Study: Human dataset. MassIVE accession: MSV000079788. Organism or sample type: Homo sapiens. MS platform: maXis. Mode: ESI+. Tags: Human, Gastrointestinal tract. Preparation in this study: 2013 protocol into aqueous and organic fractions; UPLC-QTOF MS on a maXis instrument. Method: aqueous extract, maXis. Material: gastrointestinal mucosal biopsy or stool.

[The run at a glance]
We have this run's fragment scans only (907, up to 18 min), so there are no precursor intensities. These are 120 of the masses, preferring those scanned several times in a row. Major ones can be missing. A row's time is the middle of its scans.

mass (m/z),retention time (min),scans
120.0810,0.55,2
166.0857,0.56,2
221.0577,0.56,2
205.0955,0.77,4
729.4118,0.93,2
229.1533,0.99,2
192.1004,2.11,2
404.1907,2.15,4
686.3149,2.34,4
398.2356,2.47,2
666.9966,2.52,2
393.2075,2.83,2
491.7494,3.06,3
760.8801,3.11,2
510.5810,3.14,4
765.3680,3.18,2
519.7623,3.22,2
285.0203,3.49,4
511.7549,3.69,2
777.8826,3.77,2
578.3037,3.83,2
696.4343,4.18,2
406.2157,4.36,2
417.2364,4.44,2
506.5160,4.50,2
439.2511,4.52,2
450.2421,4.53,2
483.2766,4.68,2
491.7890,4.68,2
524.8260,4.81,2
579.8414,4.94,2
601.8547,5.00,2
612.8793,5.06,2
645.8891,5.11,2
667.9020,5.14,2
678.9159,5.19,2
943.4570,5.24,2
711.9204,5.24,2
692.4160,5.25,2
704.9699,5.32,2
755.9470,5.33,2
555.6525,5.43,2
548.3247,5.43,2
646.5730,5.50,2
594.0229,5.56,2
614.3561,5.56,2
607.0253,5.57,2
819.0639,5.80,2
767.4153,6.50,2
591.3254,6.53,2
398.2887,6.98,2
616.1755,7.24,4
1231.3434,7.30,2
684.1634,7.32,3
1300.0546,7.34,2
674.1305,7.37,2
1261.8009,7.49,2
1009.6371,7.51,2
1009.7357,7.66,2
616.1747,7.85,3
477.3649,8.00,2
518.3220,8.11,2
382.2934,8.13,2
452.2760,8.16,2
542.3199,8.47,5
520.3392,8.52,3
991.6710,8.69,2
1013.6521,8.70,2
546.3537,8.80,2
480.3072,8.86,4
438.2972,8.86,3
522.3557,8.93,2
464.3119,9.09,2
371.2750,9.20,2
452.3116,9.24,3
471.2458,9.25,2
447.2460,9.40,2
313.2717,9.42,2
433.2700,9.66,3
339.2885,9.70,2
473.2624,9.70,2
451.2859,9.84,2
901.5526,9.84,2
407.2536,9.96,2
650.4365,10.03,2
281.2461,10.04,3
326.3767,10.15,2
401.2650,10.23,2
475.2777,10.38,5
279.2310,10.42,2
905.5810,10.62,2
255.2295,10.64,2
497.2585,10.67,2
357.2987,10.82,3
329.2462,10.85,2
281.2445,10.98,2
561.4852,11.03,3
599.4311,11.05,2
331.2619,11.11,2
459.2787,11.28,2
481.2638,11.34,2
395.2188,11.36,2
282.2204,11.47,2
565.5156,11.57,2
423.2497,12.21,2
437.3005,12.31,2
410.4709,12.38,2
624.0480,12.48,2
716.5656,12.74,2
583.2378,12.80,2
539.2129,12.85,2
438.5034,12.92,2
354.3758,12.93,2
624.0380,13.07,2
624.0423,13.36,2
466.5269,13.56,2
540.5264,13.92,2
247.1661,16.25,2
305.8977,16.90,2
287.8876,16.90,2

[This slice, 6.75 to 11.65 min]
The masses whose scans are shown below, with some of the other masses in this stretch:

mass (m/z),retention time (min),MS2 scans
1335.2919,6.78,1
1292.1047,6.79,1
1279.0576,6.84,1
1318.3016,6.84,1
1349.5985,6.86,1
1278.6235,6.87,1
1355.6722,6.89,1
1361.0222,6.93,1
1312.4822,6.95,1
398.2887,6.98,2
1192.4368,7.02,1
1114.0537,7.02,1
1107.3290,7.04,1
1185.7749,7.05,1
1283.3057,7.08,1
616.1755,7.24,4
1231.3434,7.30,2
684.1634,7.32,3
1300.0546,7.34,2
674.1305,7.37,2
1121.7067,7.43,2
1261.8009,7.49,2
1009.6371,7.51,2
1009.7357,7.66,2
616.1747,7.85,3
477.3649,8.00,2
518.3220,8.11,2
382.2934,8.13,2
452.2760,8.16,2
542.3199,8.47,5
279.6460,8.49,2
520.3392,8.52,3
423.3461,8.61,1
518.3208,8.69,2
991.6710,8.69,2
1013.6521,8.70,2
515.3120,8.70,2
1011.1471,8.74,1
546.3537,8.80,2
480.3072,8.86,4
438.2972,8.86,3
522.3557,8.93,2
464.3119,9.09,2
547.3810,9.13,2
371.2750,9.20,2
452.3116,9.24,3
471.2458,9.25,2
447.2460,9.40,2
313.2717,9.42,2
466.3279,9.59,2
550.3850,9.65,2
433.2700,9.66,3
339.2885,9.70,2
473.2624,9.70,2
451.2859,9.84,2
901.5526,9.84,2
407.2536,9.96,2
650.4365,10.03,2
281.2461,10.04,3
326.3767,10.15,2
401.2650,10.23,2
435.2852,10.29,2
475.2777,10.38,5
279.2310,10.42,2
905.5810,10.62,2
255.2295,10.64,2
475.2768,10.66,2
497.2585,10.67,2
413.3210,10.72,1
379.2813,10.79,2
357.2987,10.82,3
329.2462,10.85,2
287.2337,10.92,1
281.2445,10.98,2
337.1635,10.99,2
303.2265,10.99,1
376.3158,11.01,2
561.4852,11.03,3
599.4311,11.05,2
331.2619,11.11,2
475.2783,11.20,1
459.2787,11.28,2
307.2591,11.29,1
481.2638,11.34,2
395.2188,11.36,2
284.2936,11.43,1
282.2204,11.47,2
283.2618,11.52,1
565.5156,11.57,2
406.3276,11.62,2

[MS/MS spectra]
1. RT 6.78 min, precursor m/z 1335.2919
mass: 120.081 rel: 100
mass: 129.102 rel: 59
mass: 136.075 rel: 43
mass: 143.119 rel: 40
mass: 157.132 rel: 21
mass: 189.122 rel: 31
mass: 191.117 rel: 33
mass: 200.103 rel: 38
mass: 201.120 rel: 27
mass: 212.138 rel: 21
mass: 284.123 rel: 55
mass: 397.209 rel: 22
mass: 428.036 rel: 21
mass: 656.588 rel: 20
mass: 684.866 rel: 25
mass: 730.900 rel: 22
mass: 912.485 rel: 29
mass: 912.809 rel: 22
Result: Small ions: 143.119 C7H15N2O+, 120.081 C8H10N+. Commonly read as 120.081 (phenylalanine immonium), though other structures fit.

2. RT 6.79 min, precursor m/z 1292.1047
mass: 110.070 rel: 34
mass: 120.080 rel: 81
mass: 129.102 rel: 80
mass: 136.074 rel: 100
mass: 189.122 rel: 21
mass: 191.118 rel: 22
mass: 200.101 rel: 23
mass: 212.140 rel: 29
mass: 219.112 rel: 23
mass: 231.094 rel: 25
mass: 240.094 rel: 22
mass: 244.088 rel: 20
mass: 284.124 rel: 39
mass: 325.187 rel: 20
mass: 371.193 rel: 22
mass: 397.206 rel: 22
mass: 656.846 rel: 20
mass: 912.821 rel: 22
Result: Small ions: 120.080 C8H10N+. Commonly read as 120.080 (phenylalanine immonium), though other structures fit.

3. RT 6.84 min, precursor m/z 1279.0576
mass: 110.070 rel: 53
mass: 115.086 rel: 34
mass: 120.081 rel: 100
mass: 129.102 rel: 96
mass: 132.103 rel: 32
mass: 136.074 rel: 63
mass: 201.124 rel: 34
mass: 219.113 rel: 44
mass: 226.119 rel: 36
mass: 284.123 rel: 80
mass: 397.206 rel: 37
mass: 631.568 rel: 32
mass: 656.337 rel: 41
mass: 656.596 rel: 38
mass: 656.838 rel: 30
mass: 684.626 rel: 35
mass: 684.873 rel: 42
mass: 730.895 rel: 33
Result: Small ions: 132.103 C6H14NO2+, 120.081 C8H10N+, 115.086 C5H11N2O+. Commonly read as 120.081 (phenylalanine immonium), though other structures fit.

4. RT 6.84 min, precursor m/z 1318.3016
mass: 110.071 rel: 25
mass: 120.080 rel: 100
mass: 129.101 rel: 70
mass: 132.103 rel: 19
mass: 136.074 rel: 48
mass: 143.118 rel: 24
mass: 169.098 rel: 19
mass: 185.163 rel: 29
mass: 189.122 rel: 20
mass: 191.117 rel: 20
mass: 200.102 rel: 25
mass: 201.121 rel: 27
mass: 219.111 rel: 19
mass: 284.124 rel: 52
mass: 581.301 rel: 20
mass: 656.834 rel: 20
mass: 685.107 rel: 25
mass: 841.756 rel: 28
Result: Small ions: 132.103 C6H14NO2+, 120.080 C8H10N+. Commonly read as 120.080 (phenylalanine immonium), though other structures fit.

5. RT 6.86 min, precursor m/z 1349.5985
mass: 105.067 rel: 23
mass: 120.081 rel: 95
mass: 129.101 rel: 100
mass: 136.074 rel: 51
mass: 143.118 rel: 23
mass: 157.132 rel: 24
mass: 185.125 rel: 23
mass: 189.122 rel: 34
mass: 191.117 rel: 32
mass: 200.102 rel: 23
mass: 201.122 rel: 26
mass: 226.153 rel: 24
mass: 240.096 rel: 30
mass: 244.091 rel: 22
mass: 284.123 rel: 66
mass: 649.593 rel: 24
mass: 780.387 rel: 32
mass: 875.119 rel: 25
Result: Small ions: 120.081 C8H10N+. Commonly read as 120.081 (phenylalanine immonium), though other structures fit.

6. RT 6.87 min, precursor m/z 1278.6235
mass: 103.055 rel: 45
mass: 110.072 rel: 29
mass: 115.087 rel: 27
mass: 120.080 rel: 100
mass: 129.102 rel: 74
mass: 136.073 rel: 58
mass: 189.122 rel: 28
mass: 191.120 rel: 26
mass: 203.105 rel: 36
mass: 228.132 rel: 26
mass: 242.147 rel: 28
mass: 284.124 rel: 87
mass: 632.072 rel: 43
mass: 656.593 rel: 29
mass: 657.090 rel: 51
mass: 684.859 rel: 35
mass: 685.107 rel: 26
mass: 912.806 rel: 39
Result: Small ions: 120.080 C8H10N+, 115.087 C5H11N2O+, 103.055 C8H7+. Commonly read as 120.080 (phenylalanine immonium), though other structures fit.

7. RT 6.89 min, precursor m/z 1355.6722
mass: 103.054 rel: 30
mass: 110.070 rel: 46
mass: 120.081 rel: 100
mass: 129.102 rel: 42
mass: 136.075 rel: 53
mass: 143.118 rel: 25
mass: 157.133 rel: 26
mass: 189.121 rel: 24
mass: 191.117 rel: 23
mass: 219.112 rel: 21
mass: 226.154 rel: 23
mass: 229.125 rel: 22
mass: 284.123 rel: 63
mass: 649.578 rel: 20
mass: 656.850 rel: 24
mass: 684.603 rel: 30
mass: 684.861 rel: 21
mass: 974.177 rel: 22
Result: Small ions: 120.081 C8H10N+. Commonly read as 120.081 (phenylalanine immonium), though other structures fit.

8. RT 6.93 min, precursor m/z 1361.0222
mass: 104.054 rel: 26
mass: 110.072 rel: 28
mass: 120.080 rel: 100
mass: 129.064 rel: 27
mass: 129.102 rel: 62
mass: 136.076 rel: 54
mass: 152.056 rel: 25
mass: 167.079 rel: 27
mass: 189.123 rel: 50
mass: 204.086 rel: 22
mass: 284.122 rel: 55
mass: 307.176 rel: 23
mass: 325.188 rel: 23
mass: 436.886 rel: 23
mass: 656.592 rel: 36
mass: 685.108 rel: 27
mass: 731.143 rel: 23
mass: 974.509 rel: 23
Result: Small ions: 136.076 C8H10NO+, 120.080 C8H10N+. Commonly read as 136.076 (tyrosine immonium), 120.080 (phenylalanine immonium), though other structures fit.

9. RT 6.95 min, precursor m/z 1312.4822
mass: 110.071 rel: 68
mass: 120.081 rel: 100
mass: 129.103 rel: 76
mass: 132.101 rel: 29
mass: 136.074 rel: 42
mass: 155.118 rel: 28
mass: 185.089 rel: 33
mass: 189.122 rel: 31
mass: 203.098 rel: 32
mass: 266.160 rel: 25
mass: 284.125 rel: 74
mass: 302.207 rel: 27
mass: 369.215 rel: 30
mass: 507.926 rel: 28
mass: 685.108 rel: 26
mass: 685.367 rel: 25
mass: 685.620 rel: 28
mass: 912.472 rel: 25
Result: Small ions: 129.103 C6H13N2O+, 120.081 C8H10N+. Commonly read as 120.081 (phenylalanine immonium), though other structures fit.

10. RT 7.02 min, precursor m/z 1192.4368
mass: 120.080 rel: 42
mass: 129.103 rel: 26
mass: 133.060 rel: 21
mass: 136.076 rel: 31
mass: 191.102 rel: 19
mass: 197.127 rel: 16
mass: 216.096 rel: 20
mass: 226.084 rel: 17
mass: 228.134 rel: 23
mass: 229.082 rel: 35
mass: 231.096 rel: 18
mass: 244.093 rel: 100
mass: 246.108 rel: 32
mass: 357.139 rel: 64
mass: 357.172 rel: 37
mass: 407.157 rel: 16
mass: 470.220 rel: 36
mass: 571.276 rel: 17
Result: Small ions: 120.080 C8H10N+. Commonly read as 120.080 (phenylalanine immonium), though other structures fit.

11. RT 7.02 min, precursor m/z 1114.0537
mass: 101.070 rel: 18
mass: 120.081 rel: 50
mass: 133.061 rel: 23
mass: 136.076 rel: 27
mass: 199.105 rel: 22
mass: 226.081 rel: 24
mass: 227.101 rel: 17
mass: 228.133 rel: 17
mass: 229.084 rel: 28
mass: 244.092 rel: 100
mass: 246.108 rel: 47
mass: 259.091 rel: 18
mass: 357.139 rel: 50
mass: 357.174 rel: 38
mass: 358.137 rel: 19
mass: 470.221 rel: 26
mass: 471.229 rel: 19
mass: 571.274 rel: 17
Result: Small ions: 120.081 C8H10N+, 101.070 C4H9N2O+. Commonly read as 120.081 (phenylalanine immonium), though other structures fit.

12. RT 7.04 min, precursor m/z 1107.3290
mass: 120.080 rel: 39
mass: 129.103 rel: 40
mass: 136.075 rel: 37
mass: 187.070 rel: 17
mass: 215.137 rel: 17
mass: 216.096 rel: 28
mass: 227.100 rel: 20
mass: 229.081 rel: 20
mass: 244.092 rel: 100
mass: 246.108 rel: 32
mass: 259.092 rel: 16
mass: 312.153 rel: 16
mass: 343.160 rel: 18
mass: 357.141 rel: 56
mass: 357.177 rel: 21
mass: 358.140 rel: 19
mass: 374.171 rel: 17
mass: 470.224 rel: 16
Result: Small ions: 120.080 C8H10N+. Commonly read as 120.080 (phenylalanine immonium), though other structures fit.

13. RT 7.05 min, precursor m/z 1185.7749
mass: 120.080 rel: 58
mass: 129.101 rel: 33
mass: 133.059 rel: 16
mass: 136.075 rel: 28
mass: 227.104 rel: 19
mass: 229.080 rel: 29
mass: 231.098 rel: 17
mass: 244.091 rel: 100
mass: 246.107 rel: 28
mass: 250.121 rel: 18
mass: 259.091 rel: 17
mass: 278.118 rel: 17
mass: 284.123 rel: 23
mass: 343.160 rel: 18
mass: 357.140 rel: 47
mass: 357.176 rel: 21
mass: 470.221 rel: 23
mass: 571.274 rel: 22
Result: Small ions: 120.080 C8H10N+. Commonly read as 120.080 (phenylalanine immonium), though other structures fit.

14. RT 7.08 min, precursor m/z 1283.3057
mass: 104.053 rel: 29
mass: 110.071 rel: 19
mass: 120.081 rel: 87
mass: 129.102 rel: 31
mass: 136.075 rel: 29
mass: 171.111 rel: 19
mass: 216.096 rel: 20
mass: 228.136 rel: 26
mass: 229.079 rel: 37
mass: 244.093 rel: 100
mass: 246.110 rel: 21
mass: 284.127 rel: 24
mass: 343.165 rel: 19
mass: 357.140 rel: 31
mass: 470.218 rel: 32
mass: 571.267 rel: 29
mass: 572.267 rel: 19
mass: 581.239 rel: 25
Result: Small ions: 120.081 C8H10N+. Commonly read as 120.081 (phenylalanine immonium), though other structures fit.

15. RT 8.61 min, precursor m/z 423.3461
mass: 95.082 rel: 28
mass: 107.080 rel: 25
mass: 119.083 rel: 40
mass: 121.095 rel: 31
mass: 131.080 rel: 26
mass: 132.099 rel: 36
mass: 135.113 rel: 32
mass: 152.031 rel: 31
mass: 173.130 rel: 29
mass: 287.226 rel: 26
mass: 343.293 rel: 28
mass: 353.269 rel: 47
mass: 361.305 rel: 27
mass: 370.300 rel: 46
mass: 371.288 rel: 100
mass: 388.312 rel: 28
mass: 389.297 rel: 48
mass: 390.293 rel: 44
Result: Small ions: 107.080 C3H11N2O2+.

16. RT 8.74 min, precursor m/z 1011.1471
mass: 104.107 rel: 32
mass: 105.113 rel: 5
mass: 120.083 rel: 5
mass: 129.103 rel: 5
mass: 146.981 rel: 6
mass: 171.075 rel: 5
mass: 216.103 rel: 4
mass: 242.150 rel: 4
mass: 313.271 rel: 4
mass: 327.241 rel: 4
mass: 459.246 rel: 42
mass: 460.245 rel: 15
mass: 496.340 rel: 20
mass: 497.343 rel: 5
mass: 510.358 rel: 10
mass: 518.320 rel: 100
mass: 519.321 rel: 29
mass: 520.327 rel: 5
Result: Small ions: 129.103 C6H13N2O+, 105.113 C3H13N4+, 104.107 C5H14NO+. Commonly read as 104.107 (choline), though other structures fit.

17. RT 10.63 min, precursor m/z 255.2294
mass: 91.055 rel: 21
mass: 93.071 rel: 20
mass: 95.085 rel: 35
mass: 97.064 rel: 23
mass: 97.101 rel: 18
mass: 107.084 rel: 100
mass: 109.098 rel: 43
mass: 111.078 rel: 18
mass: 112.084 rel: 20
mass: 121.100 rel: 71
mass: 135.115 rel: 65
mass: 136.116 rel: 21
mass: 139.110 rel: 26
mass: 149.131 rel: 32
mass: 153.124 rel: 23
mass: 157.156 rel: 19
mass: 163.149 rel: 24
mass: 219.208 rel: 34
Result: Mass differences fit 2 H2O to 219.208. Small ions: 95.085 C7H11+.

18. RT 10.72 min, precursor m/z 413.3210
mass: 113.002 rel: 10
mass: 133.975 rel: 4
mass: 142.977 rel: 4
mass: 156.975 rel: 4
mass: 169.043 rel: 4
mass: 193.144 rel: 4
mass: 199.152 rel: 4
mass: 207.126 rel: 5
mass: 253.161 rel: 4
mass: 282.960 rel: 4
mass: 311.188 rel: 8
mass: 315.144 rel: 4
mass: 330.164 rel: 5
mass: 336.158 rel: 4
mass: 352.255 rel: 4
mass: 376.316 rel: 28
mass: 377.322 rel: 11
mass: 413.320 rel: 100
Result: Unknown.

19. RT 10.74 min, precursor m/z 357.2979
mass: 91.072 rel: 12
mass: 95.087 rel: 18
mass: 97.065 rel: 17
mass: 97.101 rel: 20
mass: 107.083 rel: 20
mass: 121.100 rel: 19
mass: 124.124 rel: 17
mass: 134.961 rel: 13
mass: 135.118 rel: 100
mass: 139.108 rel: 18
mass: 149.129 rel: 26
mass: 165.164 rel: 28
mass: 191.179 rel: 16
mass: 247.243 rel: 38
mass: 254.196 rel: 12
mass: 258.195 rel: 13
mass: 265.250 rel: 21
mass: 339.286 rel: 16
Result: The ion is C21H41O4+.

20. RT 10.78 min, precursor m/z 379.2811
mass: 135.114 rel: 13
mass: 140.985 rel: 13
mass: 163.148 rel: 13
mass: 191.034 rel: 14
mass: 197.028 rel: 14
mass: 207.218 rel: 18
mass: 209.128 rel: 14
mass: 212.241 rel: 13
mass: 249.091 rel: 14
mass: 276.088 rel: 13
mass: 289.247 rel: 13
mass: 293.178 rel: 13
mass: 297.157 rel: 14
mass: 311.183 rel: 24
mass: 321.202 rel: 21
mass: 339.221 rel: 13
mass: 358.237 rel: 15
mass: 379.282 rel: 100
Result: The ion is C21H40NaO4+. This ion alone may not settle the call. Much of the strong signal is not assigned to this ion.

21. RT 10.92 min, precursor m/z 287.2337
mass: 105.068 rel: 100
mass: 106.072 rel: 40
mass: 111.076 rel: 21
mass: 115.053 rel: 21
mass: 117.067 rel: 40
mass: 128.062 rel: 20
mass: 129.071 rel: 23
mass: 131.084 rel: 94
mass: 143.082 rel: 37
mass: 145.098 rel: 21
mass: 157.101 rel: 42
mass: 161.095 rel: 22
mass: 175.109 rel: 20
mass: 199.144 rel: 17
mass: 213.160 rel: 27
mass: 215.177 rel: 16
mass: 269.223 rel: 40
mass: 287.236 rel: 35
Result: The ion is C20H31O+. This scan alone may not settle the call. Much of the strong signal is not assigned to this ion.

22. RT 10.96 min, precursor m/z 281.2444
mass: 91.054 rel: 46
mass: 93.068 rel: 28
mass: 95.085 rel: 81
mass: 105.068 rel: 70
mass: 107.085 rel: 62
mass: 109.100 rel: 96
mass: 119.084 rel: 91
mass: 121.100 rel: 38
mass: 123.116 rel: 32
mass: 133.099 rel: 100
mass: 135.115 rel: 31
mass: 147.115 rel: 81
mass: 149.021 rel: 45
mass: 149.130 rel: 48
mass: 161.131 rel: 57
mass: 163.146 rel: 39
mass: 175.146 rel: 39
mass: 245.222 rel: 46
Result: The ion is C18H33O2+.
Peak formulas, by exact mass: 91.054 = C7H7+; 95.085 = C7H11+ (C11H22O2 lost); 105.068 = C8H9+; 107.085 = C8H11+ (C10H22O2 lost); 109.100 = C8H13+ (C10H20O2 lost); 119.084 = C9H11+; 121.100 = C9H13+ (C9H20O2 lost); 123.116 = C9H15+ (C9H18O2 lost); 135.115 = C10H15+ (C8H18O2 lost); 147.115 = C11H15+

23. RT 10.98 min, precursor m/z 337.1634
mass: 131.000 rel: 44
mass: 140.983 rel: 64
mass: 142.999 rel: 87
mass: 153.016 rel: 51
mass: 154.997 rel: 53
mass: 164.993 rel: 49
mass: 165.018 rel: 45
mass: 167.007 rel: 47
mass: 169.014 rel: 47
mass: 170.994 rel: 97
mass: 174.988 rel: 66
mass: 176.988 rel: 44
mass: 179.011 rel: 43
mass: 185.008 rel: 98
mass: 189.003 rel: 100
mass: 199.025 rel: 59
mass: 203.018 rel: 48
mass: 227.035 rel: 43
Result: Reads as metal adduct ion.

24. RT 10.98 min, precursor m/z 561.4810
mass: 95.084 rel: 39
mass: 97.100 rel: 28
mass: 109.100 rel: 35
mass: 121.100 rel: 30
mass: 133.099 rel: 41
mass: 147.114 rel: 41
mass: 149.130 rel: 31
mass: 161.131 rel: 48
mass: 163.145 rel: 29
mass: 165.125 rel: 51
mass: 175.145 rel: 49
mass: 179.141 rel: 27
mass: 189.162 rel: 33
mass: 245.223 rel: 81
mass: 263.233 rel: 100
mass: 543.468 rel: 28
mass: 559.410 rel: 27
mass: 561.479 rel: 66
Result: Mass differences fit H2O to 543.468. Small ions: 97.100 C7H13+.

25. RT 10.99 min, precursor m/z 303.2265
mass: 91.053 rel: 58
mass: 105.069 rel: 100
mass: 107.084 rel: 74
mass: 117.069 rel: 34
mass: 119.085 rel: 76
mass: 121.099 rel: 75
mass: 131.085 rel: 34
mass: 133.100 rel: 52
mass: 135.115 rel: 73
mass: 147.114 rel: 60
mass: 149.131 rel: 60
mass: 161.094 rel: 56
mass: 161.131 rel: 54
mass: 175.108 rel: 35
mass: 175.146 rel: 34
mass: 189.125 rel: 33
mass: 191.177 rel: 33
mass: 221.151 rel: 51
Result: Best ion formula, uncertain: C18H32NaO2+. This ion alone may not settle the call.
Peak formulas, by exact mass: 105.069 = C8H9+; 117.069 = C9H9+; 119.085 = C9H11+; 131.085 = C10H11+; 133.100 = C10H13+; 149.131 = C11H17+ (C7H15NaO2 lost); 161.094 = C9H14NaO+ (C9H18O lost); 175.108 = C10H16NaO+ (C8H16O lost); 189.125 = C11H18NaO+ (C7H14O lost); 221.151 = C12H22NaO2+ (C6H10 lost)

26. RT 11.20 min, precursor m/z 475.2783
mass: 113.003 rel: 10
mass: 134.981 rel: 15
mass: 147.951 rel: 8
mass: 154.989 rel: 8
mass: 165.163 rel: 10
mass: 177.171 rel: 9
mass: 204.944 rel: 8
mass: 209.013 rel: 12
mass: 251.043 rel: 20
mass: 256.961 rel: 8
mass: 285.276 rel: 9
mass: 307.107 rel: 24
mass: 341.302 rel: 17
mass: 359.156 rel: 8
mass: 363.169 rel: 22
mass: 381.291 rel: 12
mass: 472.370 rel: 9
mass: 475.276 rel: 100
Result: The ion is C22H45NaO7P+. This scan alone may not settle the call.

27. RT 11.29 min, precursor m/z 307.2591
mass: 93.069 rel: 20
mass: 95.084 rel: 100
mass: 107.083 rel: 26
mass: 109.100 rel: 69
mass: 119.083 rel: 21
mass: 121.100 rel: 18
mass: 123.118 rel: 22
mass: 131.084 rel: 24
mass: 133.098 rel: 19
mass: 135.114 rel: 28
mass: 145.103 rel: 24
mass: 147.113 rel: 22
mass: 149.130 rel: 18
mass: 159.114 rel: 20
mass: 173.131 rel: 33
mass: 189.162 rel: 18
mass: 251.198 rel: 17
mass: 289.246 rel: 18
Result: Mass differences fit C4H8 to 251.198.

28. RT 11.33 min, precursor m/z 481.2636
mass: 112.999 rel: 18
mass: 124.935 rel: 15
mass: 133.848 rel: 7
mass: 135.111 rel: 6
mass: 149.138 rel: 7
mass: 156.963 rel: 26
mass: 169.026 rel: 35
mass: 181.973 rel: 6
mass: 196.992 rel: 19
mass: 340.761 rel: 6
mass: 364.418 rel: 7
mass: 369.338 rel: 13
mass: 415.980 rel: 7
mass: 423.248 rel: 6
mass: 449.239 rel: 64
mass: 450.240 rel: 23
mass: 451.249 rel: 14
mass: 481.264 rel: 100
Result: Mass differences fit CH4O to 449.239. Small ions: 149.138 C5H17N4O+, 135.111 C5H15N2O2+.

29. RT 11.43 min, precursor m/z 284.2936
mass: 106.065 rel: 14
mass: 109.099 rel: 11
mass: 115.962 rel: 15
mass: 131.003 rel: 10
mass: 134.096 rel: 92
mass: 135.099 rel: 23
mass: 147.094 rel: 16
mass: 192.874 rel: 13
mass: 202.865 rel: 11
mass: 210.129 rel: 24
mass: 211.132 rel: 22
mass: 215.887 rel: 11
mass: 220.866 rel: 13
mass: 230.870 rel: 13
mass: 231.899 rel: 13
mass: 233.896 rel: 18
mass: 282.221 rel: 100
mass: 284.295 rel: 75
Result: Best ion formula, uncertain: C18H38NO+. This scan alone may not settle the call. Much of the strong signal is not assigned to this ion.

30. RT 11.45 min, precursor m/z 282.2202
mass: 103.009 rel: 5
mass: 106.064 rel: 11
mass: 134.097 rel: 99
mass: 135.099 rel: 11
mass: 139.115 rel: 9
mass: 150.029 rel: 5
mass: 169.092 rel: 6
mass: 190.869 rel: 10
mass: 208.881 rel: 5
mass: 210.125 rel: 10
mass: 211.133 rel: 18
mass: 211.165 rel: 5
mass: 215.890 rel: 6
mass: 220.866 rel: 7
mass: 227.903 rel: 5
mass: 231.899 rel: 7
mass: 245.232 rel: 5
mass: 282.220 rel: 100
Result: [M+H]+ of C20H27N; best candidate, uncertain: DBDPA, CC(C)(C)c1ccc(Nc2ccc(C(C)(C)C)cc2)cc1.
Peak formulas, by exact mass: 106.064 = C7H8N+ (C13H20 lost); 134.097 = C9H12N+ (C11H16 lost); 282.220 = C20H28N+ precursor
Candidates for C20H27N [M+H]+, with the chance of each: DBDPA, CC(C)(C)c1ccc(Nc2ccc(C(C)(C)C)cc2)cc1: 0.53; N-phenyl-4-(2,4,4-trimethylpentan-2-yl)aniline, CC(C)(C)CC(C)(C)c1ccc(Nc2ccccc2)cc1: 0.15; none of these: 0.32

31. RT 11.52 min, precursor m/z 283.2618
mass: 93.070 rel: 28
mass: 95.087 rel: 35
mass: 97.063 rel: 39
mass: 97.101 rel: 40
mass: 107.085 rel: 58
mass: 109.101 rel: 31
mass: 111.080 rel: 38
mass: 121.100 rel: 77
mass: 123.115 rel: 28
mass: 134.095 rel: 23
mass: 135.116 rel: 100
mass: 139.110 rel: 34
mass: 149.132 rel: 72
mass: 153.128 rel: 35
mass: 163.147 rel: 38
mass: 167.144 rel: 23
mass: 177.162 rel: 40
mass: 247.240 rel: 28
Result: Ion C18H35O2+, likely [M+H]+ of C18H34O2; structure open.
Peak formulas, by exact mass: 93.070 = C7H9+; 97.063 = C6H9O+ (C12H26O lost); 97.101 = C7H13+ (C11H22O2 lost); 107.085 = C8H11+; 109.101 = C8H13+ (C10H22O2 lost); 111.080 = C7H11O+ (C11H24O lost); 121.100 = C9H13+; 135.116 = C10H15+; 139.110 = C9H15O+ (C9H20O lost); 149.132 = C11H17+; 153.128 = C10H17O+ (C8H18O lost); 167.144 = C11H19O+ (C7H16O lost); 247.240 = C18H31+ (2 H2O lost)

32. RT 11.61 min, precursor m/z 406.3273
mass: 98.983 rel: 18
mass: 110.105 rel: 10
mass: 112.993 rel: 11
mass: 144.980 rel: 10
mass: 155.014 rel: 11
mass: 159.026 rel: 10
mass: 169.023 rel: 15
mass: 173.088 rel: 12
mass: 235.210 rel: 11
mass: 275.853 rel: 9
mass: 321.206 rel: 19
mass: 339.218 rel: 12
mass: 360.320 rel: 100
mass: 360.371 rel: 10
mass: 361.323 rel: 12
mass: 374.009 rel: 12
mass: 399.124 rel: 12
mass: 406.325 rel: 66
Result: Mass differences fit CH2O2 to 360.320. Small ions: 169.023 C6H5N2O4+.

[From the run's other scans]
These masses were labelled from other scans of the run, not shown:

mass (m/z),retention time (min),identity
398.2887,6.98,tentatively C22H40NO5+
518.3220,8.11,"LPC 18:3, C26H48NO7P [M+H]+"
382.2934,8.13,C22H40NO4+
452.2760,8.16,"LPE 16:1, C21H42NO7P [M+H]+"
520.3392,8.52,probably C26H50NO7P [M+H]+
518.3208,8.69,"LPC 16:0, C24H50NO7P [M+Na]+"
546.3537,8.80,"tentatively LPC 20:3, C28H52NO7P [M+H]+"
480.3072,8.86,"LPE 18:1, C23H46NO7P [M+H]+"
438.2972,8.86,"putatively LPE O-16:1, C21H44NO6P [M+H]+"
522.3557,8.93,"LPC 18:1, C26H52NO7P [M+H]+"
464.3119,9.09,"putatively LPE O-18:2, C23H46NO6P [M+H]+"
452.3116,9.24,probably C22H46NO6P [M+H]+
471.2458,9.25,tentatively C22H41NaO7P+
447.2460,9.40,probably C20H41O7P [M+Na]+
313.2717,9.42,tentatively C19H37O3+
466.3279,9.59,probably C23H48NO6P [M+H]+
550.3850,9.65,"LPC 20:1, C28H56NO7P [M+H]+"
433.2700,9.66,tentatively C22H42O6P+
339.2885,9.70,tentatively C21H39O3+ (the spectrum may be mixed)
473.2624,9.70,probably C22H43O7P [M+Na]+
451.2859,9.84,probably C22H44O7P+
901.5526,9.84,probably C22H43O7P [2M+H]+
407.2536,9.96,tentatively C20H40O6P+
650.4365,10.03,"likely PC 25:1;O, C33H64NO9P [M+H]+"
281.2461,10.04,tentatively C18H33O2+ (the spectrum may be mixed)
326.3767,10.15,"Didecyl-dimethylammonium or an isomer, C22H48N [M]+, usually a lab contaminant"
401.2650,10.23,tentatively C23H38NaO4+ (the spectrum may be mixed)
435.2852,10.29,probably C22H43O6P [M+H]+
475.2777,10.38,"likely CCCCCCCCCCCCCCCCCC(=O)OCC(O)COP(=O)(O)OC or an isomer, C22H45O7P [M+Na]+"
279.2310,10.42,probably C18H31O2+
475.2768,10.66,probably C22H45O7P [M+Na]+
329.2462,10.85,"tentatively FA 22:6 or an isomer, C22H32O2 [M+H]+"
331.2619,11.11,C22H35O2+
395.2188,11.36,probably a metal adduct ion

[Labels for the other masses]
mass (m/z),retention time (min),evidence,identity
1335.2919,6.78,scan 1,unknown
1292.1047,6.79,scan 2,unknown
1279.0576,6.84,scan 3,unknown
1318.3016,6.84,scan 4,unknown
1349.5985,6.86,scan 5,unknown
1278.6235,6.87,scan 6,unknown
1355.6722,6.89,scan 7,unknown
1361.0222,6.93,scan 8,unknown
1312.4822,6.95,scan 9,unknown
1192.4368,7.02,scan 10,unknown
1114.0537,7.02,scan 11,unknown
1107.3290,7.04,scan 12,unknown
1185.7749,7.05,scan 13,unknown
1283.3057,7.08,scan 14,unknown
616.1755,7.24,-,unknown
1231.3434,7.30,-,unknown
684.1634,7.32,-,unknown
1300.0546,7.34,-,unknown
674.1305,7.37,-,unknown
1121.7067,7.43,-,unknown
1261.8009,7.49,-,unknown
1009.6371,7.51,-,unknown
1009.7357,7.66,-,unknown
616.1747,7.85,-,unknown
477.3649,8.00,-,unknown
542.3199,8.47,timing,probably [M+Na]+ of the molecule that gives 520.3392 (C26H50NO7P)
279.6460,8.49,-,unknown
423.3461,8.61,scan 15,unknown
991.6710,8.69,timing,probably [2M+H]+ of the molecule that gives 518.3208 (LPC 16:0)
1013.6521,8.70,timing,probably [2M+Na]+ of the molecule that gives 518.3208 (LPC 16:0)
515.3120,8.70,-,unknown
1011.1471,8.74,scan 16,unknown
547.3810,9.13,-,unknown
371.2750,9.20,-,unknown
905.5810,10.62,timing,probably [2M+H]+ of the molecule that gives 475.2768 (C22H45O7P)
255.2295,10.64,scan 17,unknown
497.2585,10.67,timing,probably [M+2Na-H]+ of the molecule that gives 475.2768 (C22H45O7P)
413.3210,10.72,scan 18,unknown
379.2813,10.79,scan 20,probably C21H40NaO4+ (the spectrum may be mixed)
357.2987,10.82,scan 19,probably C21H41O4+
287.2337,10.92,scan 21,probably C20H31O+ (the spectrum may be mixed)
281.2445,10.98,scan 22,C18H33O2+
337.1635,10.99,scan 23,probably a metal adduct ion
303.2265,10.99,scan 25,tentatively C18H32NaO2+
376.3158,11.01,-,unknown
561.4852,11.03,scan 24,unknown
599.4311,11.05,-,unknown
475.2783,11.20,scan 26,probably C22H45NaO7P+
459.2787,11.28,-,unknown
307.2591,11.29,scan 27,unknown
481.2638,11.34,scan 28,unknown
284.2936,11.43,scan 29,tentatively C18H38NO+ (the spectrum may be mixed)
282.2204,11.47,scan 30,"tentatively DBDPA, C20H27N [M+H]+, usually a lab contaminant"
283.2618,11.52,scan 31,probably C18H34O2 [M+H]+
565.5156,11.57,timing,probably [2M+H]+ of the molecule that gives 283.2618 (C18H34O2)
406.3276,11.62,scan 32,unknown

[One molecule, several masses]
- At 8.52 min, 2 masses probably come from one molecule, C26H50NO7P: 520.3392 [M+H]+ and 542.3199 [M+Na]+.
- At 8.69 min, 3 masses probably come from one molecule, LPC 16:0 (C24H50NO7P): 518.3208 [M+Na]+, 991.6710 [2M+H]+ and 1013.6521 [2M+Na]+.
- At 10.66 min, 3 masses probably come from one molecule, C22H45O7P: 475.2768 [M+Na]+, 497.2585 [M+2Na-H]+ and 905.5810 [2M+H]+.
- At 11.52 min, 2 masses probably come from one molecule, C18H34O2: 283.2618 [M+H]+ and 565.5156 [2M+H]+.